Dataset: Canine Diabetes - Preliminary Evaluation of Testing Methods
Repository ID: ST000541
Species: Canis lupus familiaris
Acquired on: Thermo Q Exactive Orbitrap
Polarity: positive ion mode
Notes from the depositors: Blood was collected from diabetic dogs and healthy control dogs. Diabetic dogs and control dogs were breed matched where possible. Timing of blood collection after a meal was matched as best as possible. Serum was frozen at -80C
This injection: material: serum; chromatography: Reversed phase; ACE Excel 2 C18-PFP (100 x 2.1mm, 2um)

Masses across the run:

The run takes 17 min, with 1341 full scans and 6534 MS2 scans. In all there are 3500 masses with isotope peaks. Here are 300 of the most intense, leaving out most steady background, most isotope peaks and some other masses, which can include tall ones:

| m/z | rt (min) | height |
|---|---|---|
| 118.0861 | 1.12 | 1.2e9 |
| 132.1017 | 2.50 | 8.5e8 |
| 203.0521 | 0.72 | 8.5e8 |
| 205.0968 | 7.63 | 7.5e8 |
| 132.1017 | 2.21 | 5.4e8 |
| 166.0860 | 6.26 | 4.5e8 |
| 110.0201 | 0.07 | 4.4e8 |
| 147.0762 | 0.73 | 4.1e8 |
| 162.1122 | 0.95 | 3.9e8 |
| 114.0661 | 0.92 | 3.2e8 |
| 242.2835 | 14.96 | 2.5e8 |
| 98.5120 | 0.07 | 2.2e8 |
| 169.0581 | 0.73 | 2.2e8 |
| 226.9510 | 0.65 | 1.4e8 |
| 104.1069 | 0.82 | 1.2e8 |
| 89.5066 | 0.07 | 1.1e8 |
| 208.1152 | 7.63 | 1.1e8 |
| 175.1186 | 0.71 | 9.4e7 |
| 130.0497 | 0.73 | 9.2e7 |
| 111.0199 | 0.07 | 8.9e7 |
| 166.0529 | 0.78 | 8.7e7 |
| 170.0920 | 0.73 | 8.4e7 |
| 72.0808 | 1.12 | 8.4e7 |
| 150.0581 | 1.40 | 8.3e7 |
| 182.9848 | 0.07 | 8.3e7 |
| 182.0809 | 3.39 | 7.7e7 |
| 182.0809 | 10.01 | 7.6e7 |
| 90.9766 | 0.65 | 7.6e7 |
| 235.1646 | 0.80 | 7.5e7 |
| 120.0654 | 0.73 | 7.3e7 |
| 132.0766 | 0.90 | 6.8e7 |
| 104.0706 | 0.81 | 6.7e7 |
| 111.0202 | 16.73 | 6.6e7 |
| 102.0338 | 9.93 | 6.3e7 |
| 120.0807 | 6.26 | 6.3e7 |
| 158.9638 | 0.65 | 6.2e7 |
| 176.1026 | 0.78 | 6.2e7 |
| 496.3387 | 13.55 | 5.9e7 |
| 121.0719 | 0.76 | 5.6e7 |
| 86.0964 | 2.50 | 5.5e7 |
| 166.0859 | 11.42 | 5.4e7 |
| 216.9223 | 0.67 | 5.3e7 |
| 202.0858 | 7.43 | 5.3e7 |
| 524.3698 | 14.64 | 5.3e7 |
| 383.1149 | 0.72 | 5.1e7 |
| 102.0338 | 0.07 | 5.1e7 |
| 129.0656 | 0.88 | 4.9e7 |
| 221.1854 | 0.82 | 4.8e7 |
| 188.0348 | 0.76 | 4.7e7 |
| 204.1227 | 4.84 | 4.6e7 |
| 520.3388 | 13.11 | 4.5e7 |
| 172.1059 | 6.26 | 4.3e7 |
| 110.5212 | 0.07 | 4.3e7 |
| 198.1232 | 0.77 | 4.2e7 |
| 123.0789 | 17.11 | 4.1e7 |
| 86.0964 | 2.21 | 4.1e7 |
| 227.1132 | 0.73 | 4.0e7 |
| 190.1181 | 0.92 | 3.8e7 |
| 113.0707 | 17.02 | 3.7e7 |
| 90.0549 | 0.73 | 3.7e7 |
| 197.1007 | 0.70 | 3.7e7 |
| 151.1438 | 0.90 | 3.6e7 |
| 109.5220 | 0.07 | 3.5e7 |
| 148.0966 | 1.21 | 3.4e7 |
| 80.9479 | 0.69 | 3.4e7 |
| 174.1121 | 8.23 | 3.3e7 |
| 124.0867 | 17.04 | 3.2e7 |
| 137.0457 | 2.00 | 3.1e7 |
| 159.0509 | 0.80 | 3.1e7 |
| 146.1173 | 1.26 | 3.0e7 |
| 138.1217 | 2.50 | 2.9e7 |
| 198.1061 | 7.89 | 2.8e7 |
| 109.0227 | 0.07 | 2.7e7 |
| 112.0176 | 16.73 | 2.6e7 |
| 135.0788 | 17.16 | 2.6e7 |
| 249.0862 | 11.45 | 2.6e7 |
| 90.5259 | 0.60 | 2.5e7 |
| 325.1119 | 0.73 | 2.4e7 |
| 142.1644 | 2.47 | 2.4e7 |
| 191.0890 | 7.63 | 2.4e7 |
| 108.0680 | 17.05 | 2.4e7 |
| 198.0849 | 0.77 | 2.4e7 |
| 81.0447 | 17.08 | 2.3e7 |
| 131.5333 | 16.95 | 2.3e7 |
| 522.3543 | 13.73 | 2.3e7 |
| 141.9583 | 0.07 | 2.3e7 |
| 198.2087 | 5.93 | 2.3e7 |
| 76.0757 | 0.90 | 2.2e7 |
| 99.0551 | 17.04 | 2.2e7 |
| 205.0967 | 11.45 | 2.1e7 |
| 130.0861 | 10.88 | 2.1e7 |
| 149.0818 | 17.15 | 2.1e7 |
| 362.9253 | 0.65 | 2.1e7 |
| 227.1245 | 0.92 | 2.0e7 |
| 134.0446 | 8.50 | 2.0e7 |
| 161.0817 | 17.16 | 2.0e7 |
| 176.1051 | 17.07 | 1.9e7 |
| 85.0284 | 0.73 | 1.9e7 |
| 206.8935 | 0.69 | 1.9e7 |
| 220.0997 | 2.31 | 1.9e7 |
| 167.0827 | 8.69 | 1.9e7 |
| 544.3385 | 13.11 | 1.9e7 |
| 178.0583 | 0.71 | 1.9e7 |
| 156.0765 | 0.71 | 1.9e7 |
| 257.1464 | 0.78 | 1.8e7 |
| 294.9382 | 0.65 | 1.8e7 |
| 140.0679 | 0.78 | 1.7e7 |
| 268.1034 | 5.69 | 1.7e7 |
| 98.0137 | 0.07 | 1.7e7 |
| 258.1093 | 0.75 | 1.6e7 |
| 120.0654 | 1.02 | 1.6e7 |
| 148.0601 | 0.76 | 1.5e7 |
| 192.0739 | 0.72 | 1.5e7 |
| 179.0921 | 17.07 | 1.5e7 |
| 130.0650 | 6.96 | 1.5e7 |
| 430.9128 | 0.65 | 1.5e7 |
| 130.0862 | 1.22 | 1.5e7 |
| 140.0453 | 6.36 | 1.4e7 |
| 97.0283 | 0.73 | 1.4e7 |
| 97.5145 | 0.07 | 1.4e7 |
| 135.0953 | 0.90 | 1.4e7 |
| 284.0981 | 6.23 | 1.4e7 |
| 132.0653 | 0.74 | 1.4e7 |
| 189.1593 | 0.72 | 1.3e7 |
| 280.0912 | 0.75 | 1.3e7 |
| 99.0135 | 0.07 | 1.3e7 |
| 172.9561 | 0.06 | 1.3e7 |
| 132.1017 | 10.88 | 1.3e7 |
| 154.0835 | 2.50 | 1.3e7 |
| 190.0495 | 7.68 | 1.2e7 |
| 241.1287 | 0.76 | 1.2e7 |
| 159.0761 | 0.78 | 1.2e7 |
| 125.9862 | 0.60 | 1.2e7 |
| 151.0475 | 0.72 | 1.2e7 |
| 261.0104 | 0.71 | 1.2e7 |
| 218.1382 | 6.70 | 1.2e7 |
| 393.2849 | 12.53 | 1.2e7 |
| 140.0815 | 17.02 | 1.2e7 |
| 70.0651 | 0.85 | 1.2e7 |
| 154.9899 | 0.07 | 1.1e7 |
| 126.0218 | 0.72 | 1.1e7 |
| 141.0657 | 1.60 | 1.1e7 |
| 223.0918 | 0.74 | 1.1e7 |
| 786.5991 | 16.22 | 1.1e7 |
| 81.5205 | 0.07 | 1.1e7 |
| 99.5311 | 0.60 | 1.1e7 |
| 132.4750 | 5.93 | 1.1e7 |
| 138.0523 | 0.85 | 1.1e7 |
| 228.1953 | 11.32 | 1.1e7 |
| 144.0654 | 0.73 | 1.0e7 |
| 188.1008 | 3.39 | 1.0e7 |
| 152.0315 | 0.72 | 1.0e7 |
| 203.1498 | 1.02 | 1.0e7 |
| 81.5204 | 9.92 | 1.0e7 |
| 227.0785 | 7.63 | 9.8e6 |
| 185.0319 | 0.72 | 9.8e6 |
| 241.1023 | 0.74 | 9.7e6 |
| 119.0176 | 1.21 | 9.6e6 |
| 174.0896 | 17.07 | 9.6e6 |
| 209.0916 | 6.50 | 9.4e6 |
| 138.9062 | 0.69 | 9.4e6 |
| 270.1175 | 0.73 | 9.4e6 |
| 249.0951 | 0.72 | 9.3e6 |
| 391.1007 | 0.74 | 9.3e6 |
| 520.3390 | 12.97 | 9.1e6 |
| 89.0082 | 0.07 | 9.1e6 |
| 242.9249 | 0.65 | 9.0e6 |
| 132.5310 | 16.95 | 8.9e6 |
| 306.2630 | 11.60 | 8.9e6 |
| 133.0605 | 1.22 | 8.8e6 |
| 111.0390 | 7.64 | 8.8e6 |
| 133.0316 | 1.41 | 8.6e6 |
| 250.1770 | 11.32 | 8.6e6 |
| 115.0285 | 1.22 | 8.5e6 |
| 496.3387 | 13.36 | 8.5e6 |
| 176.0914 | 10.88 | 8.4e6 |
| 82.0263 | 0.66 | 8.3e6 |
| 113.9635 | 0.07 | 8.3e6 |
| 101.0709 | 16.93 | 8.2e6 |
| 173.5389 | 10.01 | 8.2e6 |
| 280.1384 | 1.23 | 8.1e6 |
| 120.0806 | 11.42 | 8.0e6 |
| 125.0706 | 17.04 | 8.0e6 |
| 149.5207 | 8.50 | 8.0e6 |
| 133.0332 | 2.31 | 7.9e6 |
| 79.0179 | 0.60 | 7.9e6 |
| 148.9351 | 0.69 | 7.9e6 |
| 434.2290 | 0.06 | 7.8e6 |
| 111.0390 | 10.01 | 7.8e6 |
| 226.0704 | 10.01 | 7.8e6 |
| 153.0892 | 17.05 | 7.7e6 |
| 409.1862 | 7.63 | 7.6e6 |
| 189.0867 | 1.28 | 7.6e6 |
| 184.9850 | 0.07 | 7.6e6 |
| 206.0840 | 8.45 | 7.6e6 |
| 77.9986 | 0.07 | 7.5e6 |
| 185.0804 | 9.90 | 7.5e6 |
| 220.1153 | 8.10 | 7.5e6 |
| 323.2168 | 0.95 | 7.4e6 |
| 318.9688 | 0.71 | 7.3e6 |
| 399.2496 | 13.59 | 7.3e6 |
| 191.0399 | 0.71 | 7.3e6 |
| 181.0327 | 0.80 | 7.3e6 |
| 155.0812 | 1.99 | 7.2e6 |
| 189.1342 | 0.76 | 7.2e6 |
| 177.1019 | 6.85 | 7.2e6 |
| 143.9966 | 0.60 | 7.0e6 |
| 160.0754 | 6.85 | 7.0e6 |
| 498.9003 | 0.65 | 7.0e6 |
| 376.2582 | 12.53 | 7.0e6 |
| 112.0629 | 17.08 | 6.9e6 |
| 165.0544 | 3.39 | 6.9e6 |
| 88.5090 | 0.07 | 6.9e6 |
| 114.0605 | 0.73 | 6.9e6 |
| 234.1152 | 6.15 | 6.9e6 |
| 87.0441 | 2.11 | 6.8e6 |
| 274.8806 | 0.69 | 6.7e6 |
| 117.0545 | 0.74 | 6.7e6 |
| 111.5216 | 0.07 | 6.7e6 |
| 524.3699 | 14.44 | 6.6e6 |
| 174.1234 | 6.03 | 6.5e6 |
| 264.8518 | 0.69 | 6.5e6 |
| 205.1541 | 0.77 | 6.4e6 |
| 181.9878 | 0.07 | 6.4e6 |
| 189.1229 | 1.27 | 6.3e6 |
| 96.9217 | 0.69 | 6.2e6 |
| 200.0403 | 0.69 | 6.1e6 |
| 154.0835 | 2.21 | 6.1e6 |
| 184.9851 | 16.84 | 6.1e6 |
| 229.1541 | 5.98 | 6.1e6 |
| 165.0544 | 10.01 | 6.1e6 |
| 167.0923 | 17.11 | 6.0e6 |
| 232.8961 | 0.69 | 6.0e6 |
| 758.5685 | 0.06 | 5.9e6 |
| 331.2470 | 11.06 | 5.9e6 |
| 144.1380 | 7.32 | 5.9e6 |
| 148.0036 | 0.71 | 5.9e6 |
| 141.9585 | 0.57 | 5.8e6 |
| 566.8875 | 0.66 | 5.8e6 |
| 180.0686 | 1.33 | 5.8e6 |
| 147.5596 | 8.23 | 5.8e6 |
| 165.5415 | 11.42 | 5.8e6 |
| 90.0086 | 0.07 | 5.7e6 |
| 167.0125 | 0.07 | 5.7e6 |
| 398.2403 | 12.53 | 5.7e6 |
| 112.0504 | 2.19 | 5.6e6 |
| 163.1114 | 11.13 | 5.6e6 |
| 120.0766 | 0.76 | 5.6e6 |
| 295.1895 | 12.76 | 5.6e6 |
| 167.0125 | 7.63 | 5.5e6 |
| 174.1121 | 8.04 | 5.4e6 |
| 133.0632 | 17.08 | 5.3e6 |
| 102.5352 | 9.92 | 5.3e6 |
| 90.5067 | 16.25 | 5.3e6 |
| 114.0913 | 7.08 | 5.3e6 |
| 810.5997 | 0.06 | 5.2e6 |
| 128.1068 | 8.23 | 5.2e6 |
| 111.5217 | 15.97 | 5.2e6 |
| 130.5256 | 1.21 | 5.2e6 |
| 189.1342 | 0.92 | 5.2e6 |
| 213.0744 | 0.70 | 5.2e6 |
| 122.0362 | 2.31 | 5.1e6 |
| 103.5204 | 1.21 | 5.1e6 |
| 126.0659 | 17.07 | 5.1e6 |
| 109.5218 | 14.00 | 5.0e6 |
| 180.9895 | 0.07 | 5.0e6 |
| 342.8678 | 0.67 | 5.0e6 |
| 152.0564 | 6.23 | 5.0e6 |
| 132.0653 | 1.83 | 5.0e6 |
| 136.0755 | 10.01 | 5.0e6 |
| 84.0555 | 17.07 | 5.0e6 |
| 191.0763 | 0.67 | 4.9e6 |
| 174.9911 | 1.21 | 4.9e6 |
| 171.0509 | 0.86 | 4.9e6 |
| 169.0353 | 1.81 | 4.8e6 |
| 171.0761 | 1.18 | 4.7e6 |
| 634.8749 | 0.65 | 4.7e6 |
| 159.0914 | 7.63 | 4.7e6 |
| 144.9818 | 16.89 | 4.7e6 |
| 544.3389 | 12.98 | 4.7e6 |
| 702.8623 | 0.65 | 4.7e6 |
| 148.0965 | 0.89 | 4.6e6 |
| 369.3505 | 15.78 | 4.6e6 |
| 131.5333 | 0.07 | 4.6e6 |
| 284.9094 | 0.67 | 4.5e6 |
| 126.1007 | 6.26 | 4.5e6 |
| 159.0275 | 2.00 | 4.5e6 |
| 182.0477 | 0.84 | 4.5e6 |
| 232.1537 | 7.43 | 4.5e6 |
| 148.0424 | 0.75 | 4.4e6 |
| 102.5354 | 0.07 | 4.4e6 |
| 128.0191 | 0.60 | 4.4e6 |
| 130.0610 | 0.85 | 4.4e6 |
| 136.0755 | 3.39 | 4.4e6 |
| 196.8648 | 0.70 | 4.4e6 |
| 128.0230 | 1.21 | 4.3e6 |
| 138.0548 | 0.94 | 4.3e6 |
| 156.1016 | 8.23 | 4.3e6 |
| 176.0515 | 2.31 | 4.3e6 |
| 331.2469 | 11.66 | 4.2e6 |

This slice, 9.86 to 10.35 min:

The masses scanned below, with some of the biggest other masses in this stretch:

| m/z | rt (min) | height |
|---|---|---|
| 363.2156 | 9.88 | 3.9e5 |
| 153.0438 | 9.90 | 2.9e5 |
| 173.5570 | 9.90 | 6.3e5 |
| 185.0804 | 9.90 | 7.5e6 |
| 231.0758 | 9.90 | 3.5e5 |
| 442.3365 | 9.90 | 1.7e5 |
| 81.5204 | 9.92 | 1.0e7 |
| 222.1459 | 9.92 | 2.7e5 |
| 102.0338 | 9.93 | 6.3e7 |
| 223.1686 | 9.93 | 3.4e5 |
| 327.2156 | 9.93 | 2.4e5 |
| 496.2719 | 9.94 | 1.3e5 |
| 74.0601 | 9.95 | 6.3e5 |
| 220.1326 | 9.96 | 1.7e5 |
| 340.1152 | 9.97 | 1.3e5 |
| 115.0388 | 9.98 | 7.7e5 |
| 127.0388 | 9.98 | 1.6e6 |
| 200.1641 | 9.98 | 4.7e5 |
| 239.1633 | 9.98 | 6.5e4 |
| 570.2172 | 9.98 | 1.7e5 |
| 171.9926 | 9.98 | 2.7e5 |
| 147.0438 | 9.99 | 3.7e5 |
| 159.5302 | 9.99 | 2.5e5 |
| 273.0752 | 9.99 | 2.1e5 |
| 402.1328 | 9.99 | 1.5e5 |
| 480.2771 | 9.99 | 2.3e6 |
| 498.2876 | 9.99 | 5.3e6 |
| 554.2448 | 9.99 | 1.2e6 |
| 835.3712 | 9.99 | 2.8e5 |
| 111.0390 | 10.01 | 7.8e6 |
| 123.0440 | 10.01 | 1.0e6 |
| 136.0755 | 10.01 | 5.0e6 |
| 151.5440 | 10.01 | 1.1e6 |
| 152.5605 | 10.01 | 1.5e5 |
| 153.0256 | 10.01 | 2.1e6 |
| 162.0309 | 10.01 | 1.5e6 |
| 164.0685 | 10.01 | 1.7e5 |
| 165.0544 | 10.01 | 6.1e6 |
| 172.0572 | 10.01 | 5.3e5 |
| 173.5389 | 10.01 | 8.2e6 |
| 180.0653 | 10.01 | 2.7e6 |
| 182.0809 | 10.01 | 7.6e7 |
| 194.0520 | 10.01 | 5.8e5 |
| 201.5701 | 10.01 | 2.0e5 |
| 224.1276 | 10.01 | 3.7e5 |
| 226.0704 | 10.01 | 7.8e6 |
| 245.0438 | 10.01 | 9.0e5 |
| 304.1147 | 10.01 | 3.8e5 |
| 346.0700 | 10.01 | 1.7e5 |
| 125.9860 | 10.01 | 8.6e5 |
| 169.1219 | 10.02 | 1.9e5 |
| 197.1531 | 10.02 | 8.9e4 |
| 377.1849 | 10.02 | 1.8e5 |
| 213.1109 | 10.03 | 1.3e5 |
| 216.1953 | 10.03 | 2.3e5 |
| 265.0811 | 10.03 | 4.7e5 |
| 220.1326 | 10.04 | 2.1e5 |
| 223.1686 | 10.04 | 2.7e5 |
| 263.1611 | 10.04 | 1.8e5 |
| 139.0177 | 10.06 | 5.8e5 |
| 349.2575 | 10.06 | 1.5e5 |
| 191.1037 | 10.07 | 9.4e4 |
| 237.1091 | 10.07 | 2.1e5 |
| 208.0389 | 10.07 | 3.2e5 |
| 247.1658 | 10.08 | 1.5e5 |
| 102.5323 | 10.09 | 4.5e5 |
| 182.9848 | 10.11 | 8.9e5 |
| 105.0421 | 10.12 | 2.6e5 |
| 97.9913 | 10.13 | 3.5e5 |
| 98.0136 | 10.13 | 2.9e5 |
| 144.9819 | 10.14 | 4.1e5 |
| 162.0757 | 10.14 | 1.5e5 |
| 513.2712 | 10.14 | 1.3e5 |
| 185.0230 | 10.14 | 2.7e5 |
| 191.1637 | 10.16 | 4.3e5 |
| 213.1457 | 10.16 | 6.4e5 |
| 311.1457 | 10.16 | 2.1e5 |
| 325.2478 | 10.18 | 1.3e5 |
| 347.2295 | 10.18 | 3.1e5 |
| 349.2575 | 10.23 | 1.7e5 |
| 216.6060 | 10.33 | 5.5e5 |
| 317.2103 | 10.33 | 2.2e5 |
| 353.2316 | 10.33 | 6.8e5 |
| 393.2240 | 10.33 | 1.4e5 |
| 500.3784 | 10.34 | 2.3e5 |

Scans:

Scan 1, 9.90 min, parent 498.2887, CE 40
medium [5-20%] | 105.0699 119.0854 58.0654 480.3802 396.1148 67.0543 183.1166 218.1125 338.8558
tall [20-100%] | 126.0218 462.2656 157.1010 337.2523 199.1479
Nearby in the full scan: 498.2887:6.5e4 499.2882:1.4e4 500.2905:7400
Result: Likely Taurocholic acid, CC(CCC(=O)NCCS(=O)(=O)O)C1CCC2C3C(O)CC4CC(O)CCC4(C)C3CC(O)C12C or a close isomer (C26H45NO7S, [M+H-H2O]+). (p = 0.71). Likely class: Steroids and steroid derivatives.
Peak assignments:
  m/z 462.2656 C26H40NO4S+ (2 H2O lost)
  m/z 337.2523 C24H33O+
  m/z 218.1125 C14H18S+•
  m/z 199.1479 C15H19+
  m/z 183.1166 C14H15+
  m/z 157.1010 C12H13+
  m/z 126.0218 C2H8NO3S+
  m/z 119.0854 C9H11+
  m/z 105.0699 C8H9+
  m/z 67.0543 C5H7+
  m/z 58.0654 C3H8N+

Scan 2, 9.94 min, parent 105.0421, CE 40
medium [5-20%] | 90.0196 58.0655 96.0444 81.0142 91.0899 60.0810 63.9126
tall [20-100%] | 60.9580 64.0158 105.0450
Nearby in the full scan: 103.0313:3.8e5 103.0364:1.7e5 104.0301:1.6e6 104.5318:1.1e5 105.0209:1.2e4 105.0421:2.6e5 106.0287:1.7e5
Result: Ion formula C4H6N2Na+; adduct and structure open. This ion alone may not settle the call. Some main peaks are unassigned, so the spectrum may be mixed.

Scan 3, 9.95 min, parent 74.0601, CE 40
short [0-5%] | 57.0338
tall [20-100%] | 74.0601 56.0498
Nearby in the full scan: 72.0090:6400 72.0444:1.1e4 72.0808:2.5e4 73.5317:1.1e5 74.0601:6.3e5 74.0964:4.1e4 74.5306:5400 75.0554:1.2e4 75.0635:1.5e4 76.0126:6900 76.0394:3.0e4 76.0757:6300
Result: Tentatively Aminoacetone, CC(=O)CN (C3H7NO, [M+H]+). (p = 0.52).
Structure candidates for C3H7NO [M+H]+, most likely first:
  Aminoacetone, CC(=O)CN: 0.52
  not listed: 0.48
Peak assignments:
  m/z 74.0601 C3H8NO+ (precursor)
  m/z 57.0338 C3H5O+ (NH3 lost)
  m/z 56.0498 C3H6N+ (H2O lost)

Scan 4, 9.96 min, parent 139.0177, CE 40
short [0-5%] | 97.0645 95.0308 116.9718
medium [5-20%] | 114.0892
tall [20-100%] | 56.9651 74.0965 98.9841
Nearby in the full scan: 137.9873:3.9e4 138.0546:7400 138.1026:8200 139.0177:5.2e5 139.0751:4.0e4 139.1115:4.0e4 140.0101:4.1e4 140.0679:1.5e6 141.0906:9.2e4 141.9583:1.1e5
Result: Likely inorganic or metal-containing ion. (p = 0.80)

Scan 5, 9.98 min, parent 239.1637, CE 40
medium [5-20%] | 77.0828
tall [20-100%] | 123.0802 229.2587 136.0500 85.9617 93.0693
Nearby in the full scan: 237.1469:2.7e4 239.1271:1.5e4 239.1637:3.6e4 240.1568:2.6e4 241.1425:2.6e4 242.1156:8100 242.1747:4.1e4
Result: Tentative composition C14H23O3+. (p = 0.71).
Structure candidates for C14H22O3 [M+H]+, most likely first:
  CCOC(=O)C1OC12CC1(C(C)C)CC1C2C: 0.22
  5-[(3S)-1,4-dioxaspiro[4.5]decan-3-yl]cyclohex-3-en-1-ol, OC1CC=CC(C2COC3(CCCCC3)O2)C1: 0.08
  2,2-dimethyl-5-(5-methyl-3-oxohex-4-enyl)oxan-4-one, CC(C)=CC(=O)CCC1COC(C)(C)CC1=O: 0.08
  not listed: 0.62
Peak assignments:
  m/z 123.0802 C8H11O+
  m/z 93.0693 C7H9+

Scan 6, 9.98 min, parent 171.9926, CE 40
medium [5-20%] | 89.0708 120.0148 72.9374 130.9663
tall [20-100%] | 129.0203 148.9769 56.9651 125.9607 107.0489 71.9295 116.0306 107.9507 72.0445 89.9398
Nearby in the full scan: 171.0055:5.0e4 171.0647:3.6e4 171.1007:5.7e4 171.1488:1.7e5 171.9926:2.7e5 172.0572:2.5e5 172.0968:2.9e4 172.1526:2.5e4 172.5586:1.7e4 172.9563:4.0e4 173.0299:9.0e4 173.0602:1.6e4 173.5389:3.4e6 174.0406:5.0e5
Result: Likely inorganic or metal-containing ion. A better scan would help confirm this. (p = 0.78) The spectrum may be mixed.

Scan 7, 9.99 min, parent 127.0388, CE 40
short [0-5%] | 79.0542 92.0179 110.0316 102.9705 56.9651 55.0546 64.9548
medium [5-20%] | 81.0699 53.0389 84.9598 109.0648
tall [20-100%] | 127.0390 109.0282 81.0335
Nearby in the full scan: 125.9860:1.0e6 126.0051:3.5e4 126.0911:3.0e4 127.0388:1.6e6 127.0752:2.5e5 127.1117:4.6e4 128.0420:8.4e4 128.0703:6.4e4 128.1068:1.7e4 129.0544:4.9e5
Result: Ion formula C6H7O3+; adduct and structure open. (p = 1.00). Likely class: Phenols.
Peak assignments:
  m/z 127.0390 C6H7O3+ (precursor)
  m/z 109.0282 C6H5O2+ (H2O lost)
  m/z 81.0335 C5H5O+ (CH2O2 lost)
  m/z 53.0389 C4H5+ (C2H2O3 lost)

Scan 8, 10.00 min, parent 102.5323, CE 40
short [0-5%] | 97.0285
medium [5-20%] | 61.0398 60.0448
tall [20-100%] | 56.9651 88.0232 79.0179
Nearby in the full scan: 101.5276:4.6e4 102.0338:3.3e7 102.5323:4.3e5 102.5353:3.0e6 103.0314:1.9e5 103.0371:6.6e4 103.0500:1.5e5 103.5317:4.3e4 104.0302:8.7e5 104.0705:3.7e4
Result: Unknown. The spectrum may be mixed.

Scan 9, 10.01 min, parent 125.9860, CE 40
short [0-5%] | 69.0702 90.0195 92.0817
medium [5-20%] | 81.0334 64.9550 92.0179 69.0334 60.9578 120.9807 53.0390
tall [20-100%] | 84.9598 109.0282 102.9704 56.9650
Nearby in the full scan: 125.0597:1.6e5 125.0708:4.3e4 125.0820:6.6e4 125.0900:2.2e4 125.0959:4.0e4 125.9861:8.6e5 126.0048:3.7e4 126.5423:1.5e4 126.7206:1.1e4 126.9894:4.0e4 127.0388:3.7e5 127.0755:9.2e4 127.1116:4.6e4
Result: Reads as calcium adduct ion (CaC3H4NO2+). (p = 0.65)

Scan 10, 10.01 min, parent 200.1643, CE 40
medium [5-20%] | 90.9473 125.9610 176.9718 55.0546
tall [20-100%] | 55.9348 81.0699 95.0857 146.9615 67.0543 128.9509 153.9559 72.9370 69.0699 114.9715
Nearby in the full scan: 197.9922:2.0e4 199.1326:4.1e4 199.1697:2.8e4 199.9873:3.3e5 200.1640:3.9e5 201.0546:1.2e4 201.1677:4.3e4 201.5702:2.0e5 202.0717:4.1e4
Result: Tentative composition C11H22NO2+. The call may need more than this one scan. Some main peaks are unassigned, so the spectrum may be mixed.

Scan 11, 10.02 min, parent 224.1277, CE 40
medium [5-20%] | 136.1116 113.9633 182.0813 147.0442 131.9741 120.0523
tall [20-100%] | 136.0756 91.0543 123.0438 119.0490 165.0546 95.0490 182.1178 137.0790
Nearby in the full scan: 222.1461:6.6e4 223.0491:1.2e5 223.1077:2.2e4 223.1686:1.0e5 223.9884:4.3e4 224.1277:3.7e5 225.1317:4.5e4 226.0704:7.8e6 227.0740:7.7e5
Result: Ion formula C12H18NO3+; adduct and structure open. (p = 1.00). Likely class: Carboxylic acids and derivatives.
Peak assignments:
  m/z 182.1178 C10H16NO2+ (C2H2O lost)
  m/z 182.0813 C9H12NO3+ (C3H6 lost)
  m/z 165.0546 C9H9O3+ (C3H9N lost)
  m/z 147.0442 C9H7O2+
  m/z 136.1116 C9H14N+ (C3H4O3 lost)
  m/z 136.0756 C8H10NO+ (C4H8O2 lost)
  m/z 123.0438 C7H7O2+
  m/z 119.0490 C8H7O+
  m/z 95.0490 C6H7O+
  m/z 91.0543 C7H7+

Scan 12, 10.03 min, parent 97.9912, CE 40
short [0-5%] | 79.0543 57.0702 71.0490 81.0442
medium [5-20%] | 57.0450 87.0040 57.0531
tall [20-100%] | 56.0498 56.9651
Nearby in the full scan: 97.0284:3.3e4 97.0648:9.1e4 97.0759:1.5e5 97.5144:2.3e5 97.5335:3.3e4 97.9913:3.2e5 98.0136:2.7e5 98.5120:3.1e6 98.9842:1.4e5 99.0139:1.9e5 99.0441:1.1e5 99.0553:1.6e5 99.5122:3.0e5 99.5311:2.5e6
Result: Unassigned. The spectrum may be mixed.

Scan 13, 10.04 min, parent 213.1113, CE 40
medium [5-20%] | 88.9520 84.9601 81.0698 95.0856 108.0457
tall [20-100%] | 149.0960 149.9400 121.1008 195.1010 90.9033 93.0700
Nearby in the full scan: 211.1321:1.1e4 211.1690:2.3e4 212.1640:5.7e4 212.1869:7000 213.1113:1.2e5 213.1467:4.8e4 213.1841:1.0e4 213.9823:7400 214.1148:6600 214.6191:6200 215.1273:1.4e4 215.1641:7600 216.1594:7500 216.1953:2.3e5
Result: Mass differences fit H2O to 195.1010, CH2O2 + H2O to 149.0960.

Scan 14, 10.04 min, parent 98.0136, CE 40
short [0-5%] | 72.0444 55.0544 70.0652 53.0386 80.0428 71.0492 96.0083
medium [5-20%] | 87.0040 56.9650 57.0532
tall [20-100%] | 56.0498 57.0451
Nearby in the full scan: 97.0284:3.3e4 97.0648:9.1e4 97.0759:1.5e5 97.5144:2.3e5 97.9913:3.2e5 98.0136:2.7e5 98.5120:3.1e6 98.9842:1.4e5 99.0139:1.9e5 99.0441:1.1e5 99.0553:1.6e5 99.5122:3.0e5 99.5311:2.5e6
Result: Unknown. The spectrum may be mixed.

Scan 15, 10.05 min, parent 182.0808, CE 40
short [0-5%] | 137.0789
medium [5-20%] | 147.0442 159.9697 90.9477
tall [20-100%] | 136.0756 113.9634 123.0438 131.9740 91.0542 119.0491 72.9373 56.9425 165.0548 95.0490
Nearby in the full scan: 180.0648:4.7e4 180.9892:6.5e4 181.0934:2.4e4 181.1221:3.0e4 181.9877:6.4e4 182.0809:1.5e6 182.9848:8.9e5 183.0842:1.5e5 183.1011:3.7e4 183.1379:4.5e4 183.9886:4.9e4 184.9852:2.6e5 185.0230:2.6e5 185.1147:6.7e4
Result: Likely Tyrosine, NC(Cc1ccc(O)cc1)C(=O)O or a close isomer (C9H11NO3, [M+H]+). (p = 0.88). Likely class: Carboxylic acids and derivatives.
Structure candidates for C9H11NO3 [M+H]+, most likely first:
  Tyrosine, NC(Cc1ccc(O)cc1)C(=O)O: 0.46
  not listed: 0.54
Peak assignments:
  m/z 165.0548 C9H9O3+ (NH3 lost)
  m/z 147.0442 C9H7O2+ (H2O + NH3 lost)
  m/z 136.0756 C8H10NO+ (CH2O2 lost)
  m/z 123.0438 C7H7O2+ (C2H5NO lost)
  m/z 119.0491 C8H7O+ (CH5NO2 lost)
  m/z 95.0490 C6H7O+ (C3H5NO2 lost)
  m/z 91.0542 C7H7+ (C2H5NO3 lost)

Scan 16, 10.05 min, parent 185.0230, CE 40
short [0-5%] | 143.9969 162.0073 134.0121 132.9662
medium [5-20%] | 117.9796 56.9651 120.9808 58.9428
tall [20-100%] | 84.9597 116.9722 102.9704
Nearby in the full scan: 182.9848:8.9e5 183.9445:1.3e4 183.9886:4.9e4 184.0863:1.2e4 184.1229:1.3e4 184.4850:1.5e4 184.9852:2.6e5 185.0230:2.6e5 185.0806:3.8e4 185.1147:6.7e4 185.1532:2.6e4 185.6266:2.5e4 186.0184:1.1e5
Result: Likely inorganic or metal-containing ion. (p = 0.80) The spectrum may be mixed.

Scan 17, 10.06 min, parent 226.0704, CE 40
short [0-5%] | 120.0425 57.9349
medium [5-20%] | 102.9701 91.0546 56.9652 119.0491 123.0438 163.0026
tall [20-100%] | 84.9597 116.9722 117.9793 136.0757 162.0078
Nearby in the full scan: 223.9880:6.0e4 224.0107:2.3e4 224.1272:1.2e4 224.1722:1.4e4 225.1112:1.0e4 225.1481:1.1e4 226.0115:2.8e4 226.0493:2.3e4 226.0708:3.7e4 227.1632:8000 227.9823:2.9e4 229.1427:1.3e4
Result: Unassigned. The spectrum may be mixed.

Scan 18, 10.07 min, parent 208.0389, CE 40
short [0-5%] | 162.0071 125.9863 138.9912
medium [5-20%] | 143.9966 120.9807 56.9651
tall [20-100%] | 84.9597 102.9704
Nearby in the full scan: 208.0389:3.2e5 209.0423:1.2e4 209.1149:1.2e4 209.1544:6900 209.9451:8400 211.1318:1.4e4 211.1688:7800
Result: Likely inorganic or metal-containing ion. (p = 0.80)

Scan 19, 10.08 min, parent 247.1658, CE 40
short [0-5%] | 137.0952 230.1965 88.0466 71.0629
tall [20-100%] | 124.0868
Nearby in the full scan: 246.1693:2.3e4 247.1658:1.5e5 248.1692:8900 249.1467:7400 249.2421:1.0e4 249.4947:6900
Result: Ion formula C12H19N6+; adduct and structure open. A better scan would help confirm this. (p = 0.97).
Peak assignments:
  m/z 124.0868 C6H10N3+

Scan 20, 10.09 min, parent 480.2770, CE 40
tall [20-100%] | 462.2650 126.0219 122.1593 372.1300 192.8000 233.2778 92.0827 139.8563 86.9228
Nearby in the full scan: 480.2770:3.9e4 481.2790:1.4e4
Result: Tentative composition C26H42NO5S+. Some main peaks are unassigned, so the spectrum may be mixed.

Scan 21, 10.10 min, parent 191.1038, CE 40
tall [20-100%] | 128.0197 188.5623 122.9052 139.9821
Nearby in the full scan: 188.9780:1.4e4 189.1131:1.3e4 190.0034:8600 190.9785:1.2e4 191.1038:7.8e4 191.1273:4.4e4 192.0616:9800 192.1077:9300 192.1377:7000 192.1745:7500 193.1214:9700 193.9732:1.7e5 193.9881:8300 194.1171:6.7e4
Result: Ion formula C10H16NaO2+; adduct and structure open. This ion alone may not settle the call. Some main peaks are unassigned, so the spectrum may be mixed.

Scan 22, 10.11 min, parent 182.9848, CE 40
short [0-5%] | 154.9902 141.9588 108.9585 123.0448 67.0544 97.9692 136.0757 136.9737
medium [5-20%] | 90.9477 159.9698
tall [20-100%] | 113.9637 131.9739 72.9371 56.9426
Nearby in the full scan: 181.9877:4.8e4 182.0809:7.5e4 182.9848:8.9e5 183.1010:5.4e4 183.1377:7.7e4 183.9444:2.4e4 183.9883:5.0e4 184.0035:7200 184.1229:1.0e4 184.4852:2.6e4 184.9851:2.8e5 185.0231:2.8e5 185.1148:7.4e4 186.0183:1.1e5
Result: Likely inorganic or metal-containing ion. (p = 0.80)

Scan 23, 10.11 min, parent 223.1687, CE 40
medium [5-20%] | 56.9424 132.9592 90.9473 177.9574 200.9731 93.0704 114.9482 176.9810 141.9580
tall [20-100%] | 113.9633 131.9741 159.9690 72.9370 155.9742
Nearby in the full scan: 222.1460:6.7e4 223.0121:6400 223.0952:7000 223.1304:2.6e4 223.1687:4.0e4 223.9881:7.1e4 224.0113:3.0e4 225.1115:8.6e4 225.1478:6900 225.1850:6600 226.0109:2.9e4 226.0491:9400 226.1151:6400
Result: Ion formula C14H23O2+; adduct and structure open. A better scan would help confirm this. Some main peaks are unassigned, so the spectrum may be mixed.

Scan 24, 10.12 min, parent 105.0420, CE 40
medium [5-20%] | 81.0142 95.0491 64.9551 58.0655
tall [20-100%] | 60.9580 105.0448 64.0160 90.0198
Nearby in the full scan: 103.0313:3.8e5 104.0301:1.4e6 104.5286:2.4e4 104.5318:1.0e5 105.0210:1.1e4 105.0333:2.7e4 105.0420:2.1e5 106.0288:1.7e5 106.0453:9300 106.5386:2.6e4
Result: Not annotated.

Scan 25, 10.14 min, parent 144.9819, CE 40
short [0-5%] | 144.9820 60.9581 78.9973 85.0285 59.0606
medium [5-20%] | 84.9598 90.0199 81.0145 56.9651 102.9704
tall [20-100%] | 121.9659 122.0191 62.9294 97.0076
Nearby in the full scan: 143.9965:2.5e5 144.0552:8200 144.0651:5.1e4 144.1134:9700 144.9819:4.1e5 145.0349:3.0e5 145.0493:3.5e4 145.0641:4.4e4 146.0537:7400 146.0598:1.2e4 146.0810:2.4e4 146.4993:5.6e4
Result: Likely inorganic or metal-containing ion. (p = 0.80) The spectrum may be mixed.

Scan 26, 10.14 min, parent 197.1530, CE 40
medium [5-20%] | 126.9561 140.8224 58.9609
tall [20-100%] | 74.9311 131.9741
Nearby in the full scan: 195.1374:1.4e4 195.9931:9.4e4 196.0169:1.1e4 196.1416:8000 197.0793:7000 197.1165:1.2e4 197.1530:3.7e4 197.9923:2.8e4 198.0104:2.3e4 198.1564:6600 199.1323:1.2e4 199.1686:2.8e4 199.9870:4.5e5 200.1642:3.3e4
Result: Tentative composition C12H21O2+. Some main peaks are unassigned, so the spectrum may be mixed.

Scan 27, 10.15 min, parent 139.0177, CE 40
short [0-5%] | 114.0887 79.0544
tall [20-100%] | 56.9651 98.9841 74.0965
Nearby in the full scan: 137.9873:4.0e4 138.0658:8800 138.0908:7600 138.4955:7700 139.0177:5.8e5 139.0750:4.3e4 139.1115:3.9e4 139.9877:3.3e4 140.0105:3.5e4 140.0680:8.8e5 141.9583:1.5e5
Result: Likely inorganic or metal-containing ion. (p = 0.80)

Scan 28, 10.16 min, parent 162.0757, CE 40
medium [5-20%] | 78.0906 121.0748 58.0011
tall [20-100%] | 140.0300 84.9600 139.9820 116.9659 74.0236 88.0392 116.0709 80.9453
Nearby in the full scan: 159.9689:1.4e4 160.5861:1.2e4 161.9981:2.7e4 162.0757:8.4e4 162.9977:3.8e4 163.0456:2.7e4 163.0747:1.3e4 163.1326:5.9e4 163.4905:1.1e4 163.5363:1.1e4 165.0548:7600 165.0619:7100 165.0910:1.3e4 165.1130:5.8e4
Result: Ion C6H12NO4+, likely [M+H]+ of C6H11NO4; structure open. Some main peaks are unassigned, so the spectrum may be mixed.

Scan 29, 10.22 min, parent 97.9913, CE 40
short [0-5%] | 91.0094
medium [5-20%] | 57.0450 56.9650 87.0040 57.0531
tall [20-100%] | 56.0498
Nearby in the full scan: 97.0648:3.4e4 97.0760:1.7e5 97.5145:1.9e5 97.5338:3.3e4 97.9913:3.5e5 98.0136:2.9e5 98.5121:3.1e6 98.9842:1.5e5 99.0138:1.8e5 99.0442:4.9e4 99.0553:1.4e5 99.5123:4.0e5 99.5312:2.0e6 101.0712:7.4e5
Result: No confident match or formula. The spectrum may be mixed.

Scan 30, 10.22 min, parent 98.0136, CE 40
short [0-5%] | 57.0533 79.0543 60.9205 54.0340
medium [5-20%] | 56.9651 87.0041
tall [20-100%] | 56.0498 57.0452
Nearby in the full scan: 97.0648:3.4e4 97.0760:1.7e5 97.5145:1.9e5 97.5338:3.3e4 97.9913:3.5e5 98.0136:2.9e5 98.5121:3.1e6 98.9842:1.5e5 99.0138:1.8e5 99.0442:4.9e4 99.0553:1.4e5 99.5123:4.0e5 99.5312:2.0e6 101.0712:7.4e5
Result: Unknown. The spectrum may be mixed.

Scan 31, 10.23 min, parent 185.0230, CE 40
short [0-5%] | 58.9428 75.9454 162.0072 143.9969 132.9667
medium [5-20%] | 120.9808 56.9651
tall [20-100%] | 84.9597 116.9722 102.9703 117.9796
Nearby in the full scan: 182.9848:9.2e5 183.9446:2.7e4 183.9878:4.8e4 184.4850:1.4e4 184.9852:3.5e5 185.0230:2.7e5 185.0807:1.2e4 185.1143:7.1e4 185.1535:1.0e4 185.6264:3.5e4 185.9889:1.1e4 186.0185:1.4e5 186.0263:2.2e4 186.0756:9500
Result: Likely inorganic or metal-containing ion. (p = 0.80) The spectrum may be mixed.

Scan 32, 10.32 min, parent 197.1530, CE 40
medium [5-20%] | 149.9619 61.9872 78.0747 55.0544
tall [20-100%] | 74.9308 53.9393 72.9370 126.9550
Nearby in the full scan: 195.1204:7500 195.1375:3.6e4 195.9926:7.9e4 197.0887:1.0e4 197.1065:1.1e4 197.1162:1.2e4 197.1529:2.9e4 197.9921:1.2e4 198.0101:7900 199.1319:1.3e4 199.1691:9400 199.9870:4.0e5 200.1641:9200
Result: Tentative composition C12H21O2+. This ion alone may not settle the call. Some main peaks are unassigned, so the spectrum may be mixed. The spectrum may be mixed.

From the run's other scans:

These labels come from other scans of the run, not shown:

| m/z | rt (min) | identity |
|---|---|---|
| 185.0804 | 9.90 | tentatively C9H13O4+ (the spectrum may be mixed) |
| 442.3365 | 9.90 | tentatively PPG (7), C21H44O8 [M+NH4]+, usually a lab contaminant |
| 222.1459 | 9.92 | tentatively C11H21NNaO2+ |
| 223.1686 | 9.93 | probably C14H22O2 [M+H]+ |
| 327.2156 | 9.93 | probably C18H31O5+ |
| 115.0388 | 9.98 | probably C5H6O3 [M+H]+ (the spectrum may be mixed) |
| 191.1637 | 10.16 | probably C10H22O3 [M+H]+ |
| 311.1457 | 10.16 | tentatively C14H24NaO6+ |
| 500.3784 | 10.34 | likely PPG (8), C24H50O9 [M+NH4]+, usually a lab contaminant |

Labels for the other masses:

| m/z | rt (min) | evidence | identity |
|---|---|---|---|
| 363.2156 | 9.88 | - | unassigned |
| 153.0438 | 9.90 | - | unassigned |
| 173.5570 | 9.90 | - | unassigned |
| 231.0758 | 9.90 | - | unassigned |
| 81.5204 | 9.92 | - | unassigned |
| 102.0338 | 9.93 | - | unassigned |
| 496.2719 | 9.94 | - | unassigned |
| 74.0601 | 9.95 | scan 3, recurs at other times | tentatively Aminoacetone, C3H7NO [M+H]+ (perhaps background, or a peak's tail) |
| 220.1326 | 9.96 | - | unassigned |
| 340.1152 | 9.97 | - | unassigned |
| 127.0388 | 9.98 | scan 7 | C6H7O3+ |
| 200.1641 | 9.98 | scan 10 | tentatively C11H22NO2+ (the spectrum may be mixed) |
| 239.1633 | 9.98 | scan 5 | tentatively C14H23O3+ |
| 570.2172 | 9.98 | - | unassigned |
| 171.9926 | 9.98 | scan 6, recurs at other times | probably an inorganic or metal-containing ion (perhaps background, or a peak's tail) |
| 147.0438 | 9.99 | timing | probably an in-source fragment of the molecule that gives 182.0809 (likely Tyrosine or an isomer) |
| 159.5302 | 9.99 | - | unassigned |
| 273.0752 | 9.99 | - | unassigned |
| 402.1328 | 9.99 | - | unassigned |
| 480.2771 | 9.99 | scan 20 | tentatively C26H42NO5S+ (the spectrum may be mixed) |
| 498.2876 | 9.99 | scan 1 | likely Taurocholic acid or an isomer, C26H45NO7S [M+H-H2O]+ |
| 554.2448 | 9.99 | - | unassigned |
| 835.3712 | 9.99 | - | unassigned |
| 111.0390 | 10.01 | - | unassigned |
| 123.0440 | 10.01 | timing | probably an in-source fragment of the molecule that gives 182.0809 (likely Tyrosine or an isomer) |
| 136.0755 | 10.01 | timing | probably an in-source fragment of the molecule that gives 182.0809 (likely Tyrosine or an isomer) |
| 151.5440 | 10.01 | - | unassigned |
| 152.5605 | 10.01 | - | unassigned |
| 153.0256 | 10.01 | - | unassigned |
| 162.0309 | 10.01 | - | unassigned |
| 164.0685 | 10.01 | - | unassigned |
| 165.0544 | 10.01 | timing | probably [M+H-NH3]+ of the molecule that gives 182.0809 (likely Tyrosine or an isomer) |
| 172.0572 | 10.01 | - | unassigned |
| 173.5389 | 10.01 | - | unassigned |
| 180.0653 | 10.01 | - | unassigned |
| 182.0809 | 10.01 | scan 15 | likely Tyrosine or an isomer, C9H11NO3 [M+H]+ |
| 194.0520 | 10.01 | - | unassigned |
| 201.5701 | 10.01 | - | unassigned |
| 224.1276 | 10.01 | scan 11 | C12H18NO3+ |
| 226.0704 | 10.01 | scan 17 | unassigned |
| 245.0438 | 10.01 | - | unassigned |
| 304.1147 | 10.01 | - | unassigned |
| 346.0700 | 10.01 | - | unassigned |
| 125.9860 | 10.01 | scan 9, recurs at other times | probably a calcium adduct ion (perhaps background, or a peak's tail) |
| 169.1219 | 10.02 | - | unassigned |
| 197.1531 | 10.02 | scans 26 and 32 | tentatively C12H21O2+ (the spectrum may be mixed) |
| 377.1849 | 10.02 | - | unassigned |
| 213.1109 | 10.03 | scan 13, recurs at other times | unassigned (perhaps background, or a peak's tail) |
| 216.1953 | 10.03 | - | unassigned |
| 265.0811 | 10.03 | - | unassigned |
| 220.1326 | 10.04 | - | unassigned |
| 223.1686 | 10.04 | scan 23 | probably C14H23O2+ (the spectrum may be mixed) |
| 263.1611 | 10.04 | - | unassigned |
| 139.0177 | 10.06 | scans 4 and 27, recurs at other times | probably an inorganic or metal-containing ion (perhaps background, or a peak's tail) |
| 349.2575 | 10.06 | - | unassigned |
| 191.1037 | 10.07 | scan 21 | probably C10H16NaO2+ (the spectrum may be mixed) |
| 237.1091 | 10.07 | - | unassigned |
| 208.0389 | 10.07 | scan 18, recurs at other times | probably an inorganic or metal-containing ion (perhaps background, or a peak's tail) |
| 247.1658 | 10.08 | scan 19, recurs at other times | probably C12H19N6+ (perhaps background, or a peak's tail) |
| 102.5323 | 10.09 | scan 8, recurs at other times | unassigned (perhaps background, or a peak's tail) |
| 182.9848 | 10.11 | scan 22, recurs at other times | probably an inorganic or metal-containing ion (perhaps background, or a peak's tail) |
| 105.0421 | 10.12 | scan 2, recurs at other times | probably C4H6N2Na+ (the spectrum may be mixed) (perhaps background, or a peak's tail) |
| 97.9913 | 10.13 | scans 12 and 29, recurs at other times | unassigned (perhaps background, or a peak's tail) |
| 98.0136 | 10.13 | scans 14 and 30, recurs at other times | unassigned (perhaps background, or a peak's tail) |
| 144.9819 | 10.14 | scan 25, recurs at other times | probably an inorganic or metal-containing ion (perhaps background, or a peak's tail) |
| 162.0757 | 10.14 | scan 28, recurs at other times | probably C6H11NO4 [M+H]+ (the spectrum may be mixed) (perhaps background, or a peak's tail) |
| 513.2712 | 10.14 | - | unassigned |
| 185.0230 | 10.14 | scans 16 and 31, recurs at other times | probably an inorganic or metal-containing ion (perhaps background, or a peak's tail) |
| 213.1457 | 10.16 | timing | probably [M+Na]+ of the molecule that gives 191.1637 (C10H22O3) |
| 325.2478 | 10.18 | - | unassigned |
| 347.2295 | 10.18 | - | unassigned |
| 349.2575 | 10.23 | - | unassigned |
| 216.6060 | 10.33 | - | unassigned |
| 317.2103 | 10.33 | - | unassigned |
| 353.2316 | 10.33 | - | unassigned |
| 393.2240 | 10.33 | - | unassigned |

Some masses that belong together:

- At 10.01 min, 5 masses probably come from one molecule, likely Tyrosine or an isomer (C9H11NO3): 182.0809 [M+H]+, 165.0544 [M+H-NH3]+, 123.0440 fragment, 136.0755 fragment and 147.0438 fragment.
- At 10.16 min, 2 masses probably come from one molecule, C10H22O3: 191.1637 [M+H]+ and 213.1457 [M+Na]+.